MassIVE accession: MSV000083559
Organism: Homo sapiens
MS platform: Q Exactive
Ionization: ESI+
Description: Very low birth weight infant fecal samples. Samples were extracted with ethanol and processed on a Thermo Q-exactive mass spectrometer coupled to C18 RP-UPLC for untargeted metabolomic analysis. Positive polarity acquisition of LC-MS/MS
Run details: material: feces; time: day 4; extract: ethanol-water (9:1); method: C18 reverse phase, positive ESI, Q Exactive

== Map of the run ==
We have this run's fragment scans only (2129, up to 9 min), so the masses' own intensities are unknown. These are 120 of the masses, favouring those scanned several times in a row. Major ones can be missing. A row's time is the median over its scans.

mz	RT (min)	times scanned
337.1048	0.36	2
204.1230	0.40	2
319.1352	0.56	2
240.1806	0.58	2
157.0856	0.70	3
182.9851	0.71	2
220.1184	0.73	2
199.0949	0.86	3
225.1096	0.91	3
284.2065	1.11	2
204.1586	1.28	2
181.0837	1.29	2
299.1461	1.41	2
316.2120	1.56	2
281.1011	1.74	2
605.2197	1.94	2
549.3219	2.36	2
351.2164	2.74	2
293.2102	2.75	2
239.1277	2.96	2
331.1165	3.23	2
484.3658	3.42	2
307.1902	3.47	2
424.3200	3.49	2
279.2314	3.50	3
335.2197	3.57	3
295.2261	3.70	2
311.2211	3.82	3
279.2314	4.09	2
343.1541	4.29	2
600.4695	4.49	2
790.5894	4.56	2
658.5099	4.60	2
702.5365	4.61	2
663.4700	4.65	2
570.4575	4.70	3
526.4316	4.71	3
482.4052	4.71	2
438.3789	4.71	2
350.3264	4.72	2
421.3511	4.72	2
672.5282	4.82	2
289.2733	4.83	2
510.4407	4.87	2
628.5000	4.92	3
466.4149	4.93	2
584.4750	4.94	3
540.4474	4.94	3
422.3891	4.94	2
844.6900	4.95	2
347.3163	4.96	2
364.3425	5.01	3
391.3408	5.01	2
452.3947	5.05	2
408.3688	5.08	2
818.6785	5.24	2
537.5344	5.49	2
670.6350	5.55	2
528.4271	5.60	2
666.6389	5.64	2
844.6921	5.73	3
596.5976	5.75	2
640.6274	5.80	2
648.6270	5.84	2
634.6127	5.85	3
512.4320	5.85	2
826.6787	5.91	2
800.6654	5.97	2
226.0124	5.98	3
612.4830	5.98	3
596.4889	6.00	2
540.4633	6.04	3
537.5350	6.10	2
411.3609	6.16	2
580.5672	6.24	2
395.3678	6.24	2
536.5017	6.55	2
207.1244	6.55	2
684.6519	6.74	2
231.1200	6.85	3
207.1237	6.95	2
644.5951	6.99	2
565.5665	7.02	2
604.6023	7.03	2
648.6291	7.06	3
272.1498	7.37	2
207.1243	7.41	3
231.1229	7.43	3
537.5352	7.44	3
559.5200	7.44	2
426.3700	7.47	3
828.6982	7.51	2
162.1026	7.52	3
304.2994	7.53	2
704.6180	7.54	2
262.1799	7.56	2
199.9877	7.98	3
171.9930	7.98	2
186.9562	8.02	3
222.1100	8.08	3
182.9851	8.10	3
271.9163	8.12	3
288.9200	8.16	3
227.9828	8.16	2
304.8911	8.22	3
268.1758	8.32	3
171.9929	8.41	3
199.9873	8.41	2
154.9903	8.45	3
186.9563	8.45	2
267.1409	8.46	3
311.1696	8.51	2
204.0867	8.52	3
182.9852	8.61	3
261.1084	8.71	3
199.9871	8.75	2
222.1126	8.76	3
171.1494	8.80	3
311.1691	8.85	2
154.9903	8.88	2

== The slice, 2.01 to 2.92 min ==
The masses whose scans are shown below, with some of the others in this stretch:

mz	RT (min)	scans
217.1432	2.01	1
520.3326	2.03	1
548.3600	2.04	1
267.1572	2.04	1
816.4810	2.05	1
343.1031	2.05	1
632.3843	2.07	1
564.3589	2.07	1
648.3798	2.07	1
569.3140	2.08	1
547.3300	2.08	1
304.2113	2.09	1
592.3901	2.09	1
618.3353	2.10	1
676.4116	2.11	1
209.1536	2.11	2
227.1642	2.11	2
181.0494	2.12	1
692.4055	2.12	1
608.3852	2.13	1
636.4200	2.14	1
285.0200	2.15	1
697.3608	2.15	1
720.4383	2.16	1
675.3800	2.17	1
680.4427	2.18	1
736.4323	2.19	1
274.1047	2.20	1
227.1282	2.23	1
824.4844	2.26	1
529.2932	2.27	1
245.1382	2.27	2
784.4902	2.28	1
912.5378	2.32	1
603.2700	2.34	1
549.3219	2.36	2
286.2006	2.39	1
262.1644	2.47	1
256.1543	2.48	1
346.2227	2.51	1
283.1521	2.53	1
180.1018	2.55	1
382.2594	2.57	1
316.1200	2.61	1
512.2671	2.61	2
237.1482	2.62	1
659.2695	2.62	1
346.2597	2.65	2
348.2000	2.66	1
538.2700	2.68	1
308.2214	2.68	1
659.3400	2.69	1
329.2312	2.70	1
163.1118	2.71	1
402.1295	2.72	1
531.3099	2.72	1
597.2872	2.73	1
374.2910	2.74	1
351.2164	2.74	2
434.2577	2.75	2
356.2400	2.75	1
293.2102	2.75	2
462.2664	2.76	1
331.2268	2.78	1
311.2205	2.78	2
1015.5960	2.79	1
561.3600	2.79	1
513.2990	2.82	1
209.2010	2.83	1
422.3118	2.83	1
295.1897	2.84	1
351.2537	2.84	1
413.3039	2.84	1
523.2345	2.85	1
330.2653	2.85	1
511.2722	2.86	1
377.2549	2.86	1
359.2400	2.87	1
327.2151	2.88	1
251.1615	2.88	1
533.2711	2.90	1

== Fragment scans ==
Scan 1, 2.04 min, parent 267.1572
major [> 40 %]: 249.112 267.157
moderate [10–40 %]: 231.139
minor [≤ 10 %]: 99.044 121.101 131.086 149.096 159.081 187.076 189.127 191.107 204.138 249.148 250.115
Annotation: Fragments with one fitting formula: 131.086 C10H11+, 121.101 C9H13+.

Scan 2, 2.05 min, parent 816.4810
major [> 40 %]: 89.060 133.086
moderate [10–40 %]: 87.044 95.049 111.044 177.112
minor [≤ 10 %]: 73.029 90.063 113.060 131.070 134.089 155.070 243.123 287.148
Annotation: Fragments with one fitting formula: 89.060 C4H9O2+, 87.044 C4H7O2+, 73.029 C3H5O2+.

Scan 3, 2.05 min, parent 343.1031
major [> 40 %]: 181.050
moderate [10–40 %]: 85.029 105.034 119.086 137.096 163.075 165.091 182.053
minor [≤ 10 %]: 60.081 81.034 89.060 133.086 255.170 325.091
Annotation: Likely formula C15H18O9 ([M+H]+, ion C15H19O9+).
Peak formulas, by exact mass: 325.091 C15H17O8+; 181.050 C9H9O4+; 165.091 C10H13O2+; 163.075 C10H11O2+; 137.096 C9H13O+; 133.086 C6H13O3+; 119.086 C9H11+; 105.034 C7H5O+; 89.060 C4H9O2+; 85.029 C4H5O2+; 81.034 C5H5O+

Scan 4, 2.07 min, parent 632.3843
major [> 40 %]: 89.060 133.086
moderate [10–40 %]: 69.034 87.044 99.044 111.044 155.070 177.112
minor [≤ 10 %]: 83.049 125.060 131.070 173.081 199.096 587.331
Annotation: Ion formula probably C28H58NO14+.
Peak formulas, by exact mass: 587.331 C26H51O14+; 199.096 C10H15O4+; 177.112 C8H17O4+; 173.081 C8H13O4+; 155.070 C8H11O3+; 133.086 C6H13O3+; 131.070 C6H11O3+; 125.060 C7H9O2+; 111.044 C6H7O2+; 99.044 C5H7O2+; 89.060 C4H9O2+; 87.044 C4H7O2+; 83.049 C5H7O+; 69.034 C4H5O+

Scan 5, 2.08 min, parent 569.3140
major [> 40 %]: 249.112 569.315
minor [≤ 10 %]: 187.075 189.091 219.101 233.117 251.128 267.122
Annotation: [M+Na]+ of C24H50O13, probably dodecaethylene glycol, OCCOCCOCCOCCOCCOCCOCCOCCOCCOCCOCCOCCO. This ion alone may not settle the call.
Peak formulas, by exact mass: 569.315 precursor; 249.112 C14H17O4+

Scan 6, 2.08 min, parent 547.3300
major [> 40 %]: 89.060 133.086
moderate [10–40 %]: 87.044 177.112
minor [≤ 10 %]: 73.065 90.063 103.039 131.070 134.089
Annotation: Comes out with scan 5, and together they fit one molecule, C24H50O13, as [M+Na]+ there and [M+H]+ here. [M+H]+ of C24H50O13, probably dodecaethylene glycol, OCCOCCOCCOCCOCCOCCOCCOCCOCCOCCOCCOCCO.
Ranked candidates for C24H50O13 [M+H]+: dodecaethylene glycol, OCCOCCOCCOCCOCCOCCOCCOCCOCCOCCOCCOCCO 84%; other 16%
Peak formulas, by exact mass: 177.112 C8H17O4+; 133.086 C6H13O3+; 103.039 C4H7O3+; 89.060 C4H9O2+; 87.044 C4H7O2+

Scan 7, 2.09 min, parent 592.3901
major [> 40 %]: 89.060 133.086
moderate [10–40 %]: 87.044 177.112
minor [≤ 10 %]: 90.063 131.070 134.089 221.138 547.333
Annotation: Likely formula C26H54O13 ([M+NH4]+, ion C26H58NO13+). Class: Organooxygen compounds.
Ranked candidates for C26H54O13 [M+NH4]+: CCOCCOCCOCCOCCOCCOCCOCCOCCOCCOCCOCCOCCO 43%; OCCOCCOCCOCCOCCOCCCCOCCOCCOCCOCCOCCOCCO 5%; other 52%
Peak formulas, by exact mass: 177.112 C8H17O4+; 133.086 C6H13O3+; 89.060 C4H9O2+; 87.044 C4H7O2+

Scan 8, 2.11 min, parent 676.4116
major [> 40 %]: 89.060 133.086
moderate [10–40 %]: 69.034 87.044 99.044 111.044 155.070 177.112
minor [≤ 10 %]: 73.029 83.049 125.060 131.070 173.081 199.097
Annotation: Ion formula probably C30H62NO15+.
Ranked candidates for C30H58O15 [M+NH4]+: CCOCCOCCOCCOCCOCCOC1COC2C(OCCOCCOCCOCCOCCOCCO)COC12 (in silico) 12%; other 88%
Peak formulas, by exact mass: 199.097 C10H15O4+; 177.112 C8H17O4+; 173.081 C8H13O4+; 155.070 C8H11O3+; 133.086 C6H13O3+; 131.070 C6H11O3+; 125.060 C7H9O2+; 111.044 C6H7O2+; 99.044 C5H7O2+; 89.060 C4H9O2+; 87.044 C4H7O2+; 83.049 C5H7O+; 73.029 C3H5O2+; 69.034 C4H5O+

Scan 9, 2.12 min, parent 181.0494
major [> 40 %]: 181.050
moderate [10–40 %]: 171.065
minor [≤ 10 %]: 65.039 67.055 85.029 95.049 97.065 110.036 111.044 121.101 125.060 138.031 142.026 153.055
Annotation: The ion is C9H9O4+. May be an in-source fragment.
Peak formulas, by exact mass: 181.050 precursor; 153.055 C8H9O3+; 142.026 C6H6O4+•; 138.031 C7H6O3+•; 125.060 C7H9O2+; 111.044 C6H7O2+; 110.036 C6H6O2+•; 97.065 C6H9O+; 95.049 C6H7O+; 85.029 C4H5O2+; 67.055 C5H7+; 65.039 C5H5+

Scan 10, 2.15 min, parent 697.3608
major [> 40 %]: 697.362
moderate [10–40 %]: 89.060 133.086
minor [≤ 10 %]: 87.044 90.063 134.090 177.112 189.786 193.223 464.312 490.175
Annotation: Ion formula probably C30H58NaO16+. This ion alone may not settle the call.
Peak formulas, by exact mass: 697.362 precursor; 177.112 C8H17O4+; 133.086 C6H13O3+; 89.060 C4H9O2+; 87.044 C4H7O2+

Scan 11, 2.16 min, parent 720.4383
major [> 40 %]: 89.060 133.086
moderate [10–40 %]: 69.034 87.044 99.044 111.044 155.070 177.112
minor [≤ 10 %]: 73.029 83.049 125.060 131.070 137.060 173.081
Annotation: Fragments with one fitting formula: 89.060 C4H9O2+, 87.044 C4H7O2+, 73.029 C3H5O2+. Candidate ion formulas, none certain: C32H66NO16+ 0.09.

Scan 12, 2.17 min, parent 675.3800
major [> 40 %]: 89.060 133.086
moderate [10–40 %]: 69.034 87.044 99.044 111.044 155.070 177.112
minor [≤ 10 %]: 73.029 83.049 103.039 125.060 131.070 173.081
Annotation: Likely formula C30H58O16 ([M+H]+, ion C30H59O16+).
Ranked candidates for C30H58O16 [M+H]+: OCCOCCOCCOCCOCCOCCOC1COC2C(OCCOCCOCCOCCOCCOCCO)COC12 (in silico) 7%; OCCOCCOCCOCCOCCOCCOCCOC1COC2C(OCCOCCOCCOCCOCCO)COC12 (in silico) 4%; other 89%
Peak formulas, by exact mass: 177.112 C8H17O4+; 173.081 C8H13O4+; 155.070 C8H11O3+; 133.086 C6H13O3+; 131.070 C6H11O3+; 125.060 C7H9O2+; 111.044 C6H7O2+; 103.039 C4H7O3+; 99.044 C5H7O2+; 89.060 C4H9O2+; 87.044 C4H7O2+; 83.049 C5H7O+; 73.029 C3H5O2+; 69.034 C4H5O+

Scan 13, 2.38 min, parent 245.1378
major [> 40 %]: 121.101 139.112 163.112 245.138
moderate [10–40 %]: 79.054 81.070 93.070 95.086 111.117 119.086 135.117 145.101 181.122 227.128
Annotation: Likely formula C12H20O5 ([M+H]+, ion C12H21O5+).
Ranked candidates for C12H20O5 [M+H]+: Pandangolide 1a, CC1CCCCCC(O)C(=O)C(O)CC(=O)O1 9%; 6-[5-(carboxymethyl)oxolan-2-yl]hexanoic acid, O=C(O)CCCCCC1CCC(CC(=O)O)O1 5%; O=C(O)CCCCCCCC1OC(=O)CC1O 3%; other 83%
Peak formulas, by exact mass: 245.138 precursor; 227.128 C12H19O4+; 181.122 C11H17O2+; 163.112 C11H15O+; 145.101 C11H13+; 139.112 C9H15O+; 135.117 C10H15+; 121.101 C9H13+; 119.086 C9H11+; 111.117 C8H15+; 95.086 C7H11+; 93.070 C7H9+; 81.070 C6H9+; 79.054 C6H7+

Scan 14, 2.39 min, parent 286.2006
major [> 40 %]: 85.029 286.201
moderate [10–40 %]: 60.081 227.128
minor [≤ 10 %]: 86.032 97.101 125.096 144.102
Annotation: The ion is C15H28NO4+. Class: Fatty Acyls.
Peak formulas, by exact mass: 286.201 precursor; 227.128 C12H19O4+; 97.101 C7H13+; 85.029 C4H5O2+; 60.081 C3H10N+

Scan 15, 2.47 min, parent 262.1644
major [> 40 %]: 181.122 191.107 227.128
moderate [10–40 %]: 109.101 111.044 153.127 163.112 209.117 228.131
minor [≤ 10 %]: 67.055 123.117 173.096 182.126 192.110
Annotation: Likely formula C12H20O5 ([M+NH4]+, ion C12H24NO5+).
Peak formulas, by exact mass: 227.128 C12H19O4+; 209.117 C12H17O3+; 191.107 C12H15O2+; 181.122 C11H17O2+; 173.096 C12H13O+; 163.112 C11H15O+; 153.127 C10H17O+; 123.117 C9H15+; 111.044 C6H7O2+; 109.101 C8H13+; 67.055 C5H7+

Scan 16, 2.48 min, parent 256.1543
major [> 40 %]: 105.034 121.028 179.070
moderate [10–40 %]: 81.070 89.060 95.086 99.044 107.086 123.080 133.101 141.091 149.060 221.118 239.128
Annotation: The ion is C13H22NO4+.
Peak formulas, by exact mass: 239.128 C13H19O4+; 221.118 C13H17O3+; 179.070 C10H11O3+; 141.091 C8H13O2+; 133.101 C10H13+; 123.080 C8H11O+; 121.028 C7H5O2+; 107.086 C8H11+; 105.034 C7H5O+; 99.044 C5H7O2+; 95.086 C7H11+; 89.060 C4H9O2+; 81.070 C6H9+

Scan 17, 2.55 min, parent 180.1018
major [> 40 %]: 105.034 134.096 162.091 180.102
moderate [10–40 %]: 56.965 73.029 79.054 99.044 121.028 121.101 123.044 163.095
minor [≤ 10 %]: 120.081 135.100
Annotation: Likely formula C10H13NO2 ([M+H]+, ion C10H14NO2+).
Peak formulas, by exact mass: 180.102 precursor; 162.091 C10H12NO+; 134.096 C9H12N+; 123.044 C7H7O2+; 121.101 C9H13+; 121.028 C7H5O2+; 120.081 C8H10N+; 105.034 C7H5O+; 99.044 C5H7O2+; 79.054 C6H7+; 73.029 C3H5O2+

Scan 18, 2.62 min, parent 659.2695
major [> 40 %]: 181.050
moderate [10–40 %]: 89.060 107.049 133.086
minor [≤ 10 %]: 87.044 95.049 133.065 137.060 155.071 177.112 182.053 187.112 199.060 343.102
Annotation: Fragments with one fitting formula: 89.060 C4H9O2+, 87.044 C4H7O2+.

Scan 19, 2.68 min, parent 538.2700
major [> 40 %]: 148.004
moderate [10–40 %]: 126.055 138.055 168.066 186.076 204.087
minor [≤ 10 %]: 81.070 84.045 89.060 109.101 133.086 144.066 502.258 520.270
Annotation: Fragments with one fitting formula: 144.066 C6H10NO3+, 89.060 C4H9O2+.

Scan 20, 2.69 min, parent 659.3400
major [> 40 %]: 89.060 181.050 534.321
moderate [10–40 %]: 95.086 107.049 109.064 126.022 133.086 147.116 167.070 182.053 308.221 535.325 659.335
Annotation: Fragments with one fitting formula: 147.116 C11H15+, 95.086 C7H11+, 89.060 C4H9O2+.

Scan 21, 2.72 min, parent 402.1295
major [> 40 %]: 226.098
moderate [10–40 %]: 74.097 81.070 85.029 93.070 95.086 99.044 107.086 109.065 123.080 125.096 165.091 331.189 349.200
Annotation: Neutral losses: C6H8O6 to 226.098. Fragments with one fitting formula: 107.086 C8H11+, 95.086 C7H11+, 93.070 C7H9+, 85.029 C4H5O2+, 81.070 C6H9+, 74.097 C4H12N+.

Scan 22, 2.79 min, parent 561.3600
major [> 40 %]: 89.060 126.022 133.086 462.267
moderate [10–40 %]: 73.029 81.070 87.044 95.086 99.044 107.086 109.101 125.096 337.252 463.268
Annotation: Ion formula probably C24H53N2O12+. This ion alone may not settle the call.
Peak formulas, by exact mass: 462.267 C22H40NO9+; 133.086 C6H13O3+; 125.096 C8H13O+; 109.101 C8H13+; 107.086 C8H11+; 99.044 C5H7O2+; 95.086 C7H11+; 89.060 C4H9O2+; 87.044 C4H7O2+; 81.070 C6H9+; 73.029 C3H5O2+

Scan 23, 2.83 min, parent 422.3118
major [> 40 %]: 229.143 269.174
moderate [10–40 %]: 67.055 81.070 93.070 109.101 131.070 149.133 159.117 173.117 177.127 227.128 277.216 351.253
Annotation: Likely the lipid MG 18:1;O3 (C21H40O7, [M+NH4]+).
Peak formulas, by exact mass: 351.253 C21H35O4+; 277.216 C18H29O2+; 229.143 C12H21O4+; 227.128 C12H19O4+; 177.127 C12H17O+; 173.117 C9H17O3+; 159.117 C12H15+; 149.133 C11H17+; 131.070 C6H11O3+; 109.101 C8H13+; 93.070 C7H9+; 81.070 C6H9+; 67.055 C5H7+

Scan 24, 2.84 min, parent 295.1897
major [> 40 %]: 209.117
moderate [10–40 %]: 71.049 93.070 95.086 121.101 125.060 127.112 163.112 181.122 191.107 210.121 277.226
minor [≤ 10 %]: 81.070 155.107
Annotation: Likely formula C17H26O4 ([M+H]+, ion C17H27O4+).
Peak formulas, by exact mass: 209.117 C12H17O3+; 191.107 C12H15O2+; 181.122 C11H17O2+; 163.112 C11H15O+; 155.107 C9H15O2+; 127.112 C8H15O+; 125.060 C7H9O2+; 121.101 C9H13+; 95.086 C7H11+; 93.070 C7H9+; 81.070 C6H9+; 71.049 C4H7O+

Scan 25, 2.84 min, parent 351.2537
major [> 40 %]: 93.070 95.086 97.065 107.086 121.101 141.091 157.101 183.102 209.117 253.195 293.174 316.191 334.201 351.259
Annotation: Likely formula C21H34O4 ([M+H]+, ion C21H35O4+).
Ranked candidates for C21H34O4 [M+H]+: Tetrahydrocorticosterone, CC12CC(O)C3C(CCC4CC(O)CCC43C)C1CCC2C(=O)CO 15%; other 85%
Peak formulas, by exact mass: 293.174 C17H25O4+; 253.195 C19H25+; 209.117 C12H17O3+; 183.102 C10H15O3+; 157.101 C12H13+; 141.091 C8H13O2+; 121.101 C9H13+; 107.086 C8H11+; 97.065 C6H9O+; 95.086 C7H11+; 93.070 C7H9+

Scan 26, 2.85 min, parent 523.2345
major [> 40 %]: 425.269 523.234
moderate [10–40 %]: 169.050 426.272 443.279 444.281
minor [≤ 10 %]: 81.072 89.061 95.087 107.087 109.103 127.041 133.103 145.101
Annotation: Neutral losses: SO3 to 443.279. Fragments with one fitting formula: 145.101 C11H13+.

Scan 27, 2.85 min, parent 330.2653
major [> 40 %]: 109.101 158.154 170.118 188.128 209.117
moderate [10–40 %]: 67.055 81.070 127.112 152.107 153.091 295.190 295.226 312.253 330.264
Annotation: Likely formula C18H35NO4 ([M+H]+, ion C18H36NO4+).
Peak formulas, by exact mass: 330.264 precursor; 312.253 C18H34NO3+; 295.226 C18H31O3+; 188.128 C9H18NO3+; 170.118 C9H16NO2+; 158.154 C9H20NO+; 153.091 C9H13O2+; 152.107 C9H14NO+; 127.112 C8H15O+; 109.101 C8H13+; 81.070 C6H9+; 67.055 C5H7+

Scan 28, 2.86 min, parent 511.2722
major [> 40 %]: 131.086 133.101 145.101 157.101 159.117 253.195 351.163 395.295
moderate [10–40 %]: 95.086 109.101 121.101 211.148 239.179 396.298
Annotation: Likely formula C27H42O7S ([M+H]+, ion C27H43O7S+).
Peak formulas, by exact mass: 351.163 C19H27O4S+; 253.195 C19H25+; 239.179 C18H23+; 211.148 C16H19+; 159.117 C12H15+; 157.101 C12H13+; 145.101 C11H13+; 133.101 C10H13+; 131.086 C10H11+; 121.101 C9H13+; 109.101 C8H13+; 95.086 C7H11+

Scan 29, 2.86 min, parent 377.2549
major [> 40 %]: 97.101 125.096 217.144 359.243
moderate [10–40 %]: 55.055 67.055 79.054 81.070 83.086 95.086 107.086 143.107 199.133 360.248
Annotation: Ion formula probably C19H37O7+.
Peak formulas, by exact mass: 359.243 C19H35O6+; 217.144 C11H21O4+; 199.133 C11H19O3+; 143.107 C8H15O2+; 125.096 C8H13O+; 107.086 C8H11+; 97.101 C7H13+; 95.086 C7H11+; 83.086 C6H11+; 81.070 C6H9+; 79.054 C6H7+; 67.055 C5H7+; 55.055 C4H7+

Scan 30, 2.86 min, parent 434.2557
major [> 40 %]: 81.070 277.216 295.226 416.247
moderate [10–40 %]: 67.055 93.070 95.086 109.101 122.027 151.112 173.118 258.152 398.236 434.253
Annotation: Likely formula C21H39NO6S ([M+H]+, ion C21H40NO6S+).
Peak formulas, by exact mass: 434.253 precursor; 416.247 C21H38NO5S+; 398.236 C21H36NO4S+; 295.226 C18H31O3+; 277.216 C18H29O2+; 258.152 C13H24NO2S+; 173.118 C9H17O3+; 151.112 C10H15O+; 122.027 C3H8NO2S+; 109.101 C8H13+; 95.086 C7H11+; 93.070 C7H9+; 81.070 C6H9+; 67.055 C5H7+

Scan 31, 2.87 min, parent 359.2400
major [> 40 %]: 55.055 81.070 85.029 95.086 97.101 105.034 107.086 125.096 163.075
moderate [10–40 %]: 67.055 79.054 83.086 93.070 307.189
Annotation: Ion formula probably C19H35O6+.
Peak formulas, by exact mass: 307.189 C18H27O4+; 163.075 C10H11O2+; 125.096 C8H13O+; 107.086 C8H11+; 105.034 C7H5O+; 97.101 C7H13+; 95.086 C7H11+; 93.070 C7H9+; 85.029 C4H5O2+; 83.086 C6H11+; 81.070 C6H9+; 79.054 C6H7+; 67.055 C5H7+; 55.055 C4H7+

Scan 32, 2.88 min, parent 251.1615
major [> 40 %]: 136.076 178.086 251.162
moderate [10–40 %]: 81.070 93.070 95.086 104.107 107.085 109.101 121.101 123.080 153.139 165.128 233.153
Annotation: Fragments with one fitting formula: 109.101 C8H13+, 104.107 C5H14NO+, 95.086 C7H11+, 81.070 C6H9+.

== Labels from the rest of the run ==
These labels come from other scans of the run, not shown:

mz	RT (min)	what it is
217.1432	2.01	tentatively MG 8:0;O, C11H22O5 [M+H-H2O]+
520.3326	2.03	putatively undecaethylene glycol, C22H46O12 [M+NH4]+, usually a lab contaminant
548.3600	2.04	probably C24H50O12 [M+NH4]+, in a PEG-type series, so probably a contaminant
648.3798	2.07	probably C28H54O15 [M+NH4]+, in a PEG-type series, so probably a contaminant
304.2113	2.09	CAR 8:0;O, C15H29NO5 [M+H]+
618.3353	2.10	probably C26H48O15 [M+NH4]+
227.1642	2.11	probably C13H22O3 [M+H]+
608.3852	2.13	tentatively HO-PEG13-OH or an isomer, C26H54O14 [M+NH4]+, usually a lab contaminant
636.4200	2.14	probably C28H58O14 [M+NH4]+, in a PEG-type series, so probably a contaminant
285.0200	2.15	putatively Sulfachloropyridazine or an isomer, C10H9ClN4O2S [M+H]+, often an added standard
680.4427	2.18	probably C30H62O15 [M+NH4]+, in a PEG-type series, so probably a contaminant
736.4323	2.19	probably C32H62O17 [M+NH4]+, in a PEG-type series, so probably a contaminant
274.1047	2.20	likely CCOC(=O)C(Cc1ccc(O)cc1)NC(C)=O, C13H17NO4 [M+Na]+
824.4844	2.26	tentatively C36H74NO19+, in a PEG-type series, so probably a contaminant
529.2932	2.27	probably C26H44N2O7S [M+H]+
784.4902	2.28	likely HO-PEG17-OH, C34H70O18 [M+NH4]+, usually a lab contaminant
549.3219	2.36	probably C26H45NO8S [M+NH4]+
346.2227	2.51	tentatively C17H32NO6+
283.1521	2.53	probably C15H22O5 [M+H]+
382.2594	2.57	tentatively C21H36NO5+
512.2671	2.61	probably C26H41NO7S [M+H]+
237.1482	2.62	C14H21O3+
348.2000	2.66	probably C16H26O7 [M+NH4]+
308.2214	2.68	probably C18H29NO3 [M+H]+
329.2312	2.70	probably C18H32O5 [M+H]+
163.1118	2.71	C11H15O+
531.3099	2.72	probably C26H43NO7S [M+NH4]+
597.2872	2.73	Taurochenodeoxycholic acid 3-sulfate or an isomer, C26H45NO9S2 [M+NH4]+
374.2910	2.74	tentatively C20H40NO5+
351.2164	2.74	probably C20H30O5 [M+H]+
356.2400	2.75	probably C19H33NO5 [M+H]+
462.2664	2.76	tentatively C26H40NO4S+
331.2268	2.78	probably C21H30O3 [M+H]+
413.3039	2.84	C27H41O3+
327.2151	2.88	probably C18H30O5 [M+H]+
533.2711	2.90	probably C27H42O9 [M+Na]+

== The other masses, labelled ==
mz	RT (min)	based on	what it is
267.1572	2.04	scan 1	not assigned
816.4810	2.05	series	probably a PEG-type polymer or detergent, in a series 44.026 Da apart in neutral mass
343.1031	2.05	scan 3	probably C15H18O9 [M+H]+
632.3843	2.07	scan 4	tentatively C28H58NO14+, in a PEG-type series, so probably a contaminant
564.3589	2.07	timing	probably [M+NH4]+ of the molecule that gives 547.3300 (likely dodecaethylene glycol), usually a lab contaminant
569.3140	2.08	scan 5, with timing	probably [M+Na]+ of the molecule that gives 547.3300 (likely dodecaethylene glycol), usually a lab contaminant
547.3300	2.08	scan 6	likely dodecaethylene glycol, C24H50O13 [M+H]+, usually a lab contaminant
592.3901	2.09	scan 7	probably C26H54O13 [M+NH4]+, in a PEG-type series, so probably a contaminant
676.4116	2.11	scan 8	tentatively C30H62NO15+, in a PEG-type series, so probably a contaminant
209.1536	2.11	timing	probably [M+H-H2O]+ of the molecule that gives 227.1642 (C13H22O3)
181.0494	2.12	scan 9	C9H9O4+
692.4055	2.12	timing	probably [M+NH4]+ of the molecule that gives 675.3800 (C30H58O16)
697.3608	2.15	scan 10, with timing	probably [M+Na]+ of the molecule that gives 675.3800 (C30H58O16)
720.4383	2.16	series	probably a PEG-type polymer or detergent, in a series 44.026 Da apart in neutral mass
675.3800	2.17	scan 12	probably C30H58O16 [M+H]+
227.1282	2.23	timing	probably [M+H-H2O]+ of the molecule that gives 245.1382 (C12H20O5)
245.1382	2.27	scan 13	probably C12H20O5 [M+H]+
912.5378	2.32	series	probably a PEG-type polymer or detergent, in a series 44.026 Da apart in neutral mass
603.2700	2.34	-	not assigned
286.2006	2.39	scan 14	C15H28NO4+
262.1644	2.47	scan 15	probably C12H20O5 [M+NH4]+
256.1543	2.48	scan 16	C13H22NO4+
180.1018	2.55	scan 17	probably C10H13NO2 [M+H]+
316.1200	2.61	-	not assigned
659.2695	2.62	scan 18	not assigned
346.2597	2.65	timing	probably [M+NH4]+ of the molecule that gives 329.2312 (C18H32O5)
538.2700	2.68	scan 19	not assigned
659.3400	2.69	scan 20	not assigned
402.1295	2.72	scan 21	not assigned
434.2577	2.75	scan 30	probably C21H39NO6S [M+H]+
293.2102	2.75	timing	probably [M+H-2H2O]+ of the molecule that gives 329.2312 (C18H32O5)
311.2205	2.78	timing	probably [M+H-H2O]+ of the molecule that gives 329.2312 (C18H32O5)
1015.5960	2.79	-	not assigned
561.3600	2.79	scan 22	tentatively C24H53N2O12+
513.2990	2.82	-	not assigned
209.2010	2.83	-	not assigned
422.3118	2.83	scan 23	likely MG 18:1;O3, C21H40O7 [M+NH4]+
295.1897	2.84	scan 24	probably C17H26O4 [M+H]+
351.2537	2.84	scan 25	probably C21H34O4 [M+H]+
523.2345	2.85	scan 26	not assigned
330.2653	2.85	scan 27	probably C18H35NO4 [M+H]+
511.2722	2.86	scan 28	probably C27H42O7S [M+H]+
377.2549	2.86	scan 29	tentatively C19H37O7+
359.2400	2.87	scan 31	tentatively C19H35O6+
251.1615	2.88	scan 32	not assigned

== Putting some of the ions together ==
- At 2.08 min, 3 masses probably come from one molecule, likely dodecaethylene glycol (C24H50O13), usually a lab contaminant: 547.3300 [M+H]+, 569.3140 [M+Na]+ and 564.3589 [M+NH4]+.
- At 2.11 min, 2 masses probably come from one molecule, C13H22O3: 227.1642 [M+H]+ and 209.1536 [M+H-H2O]+.
- At 2.17 min, 3 masses probably come from one molecule, C30H58O16: 675.3800 [M+H]+, 697.3608 [M+Na]+ and 692.4055 [M+NH4]+.
- At 2.27 min, 2 masses probably come from one molecule, C12H20O5: 245.1382 [M+H]+ and 227.1282 [M+H-H2O]+.
- At 2.70 min, 4 masses probably come from one molecule, C18H32O5: 329.2312 [M+H]+, 346.2597 [M+NH4]+, 311.2205 [M+H-H2O]+ and 293.2102 [M+H-2H2O]+.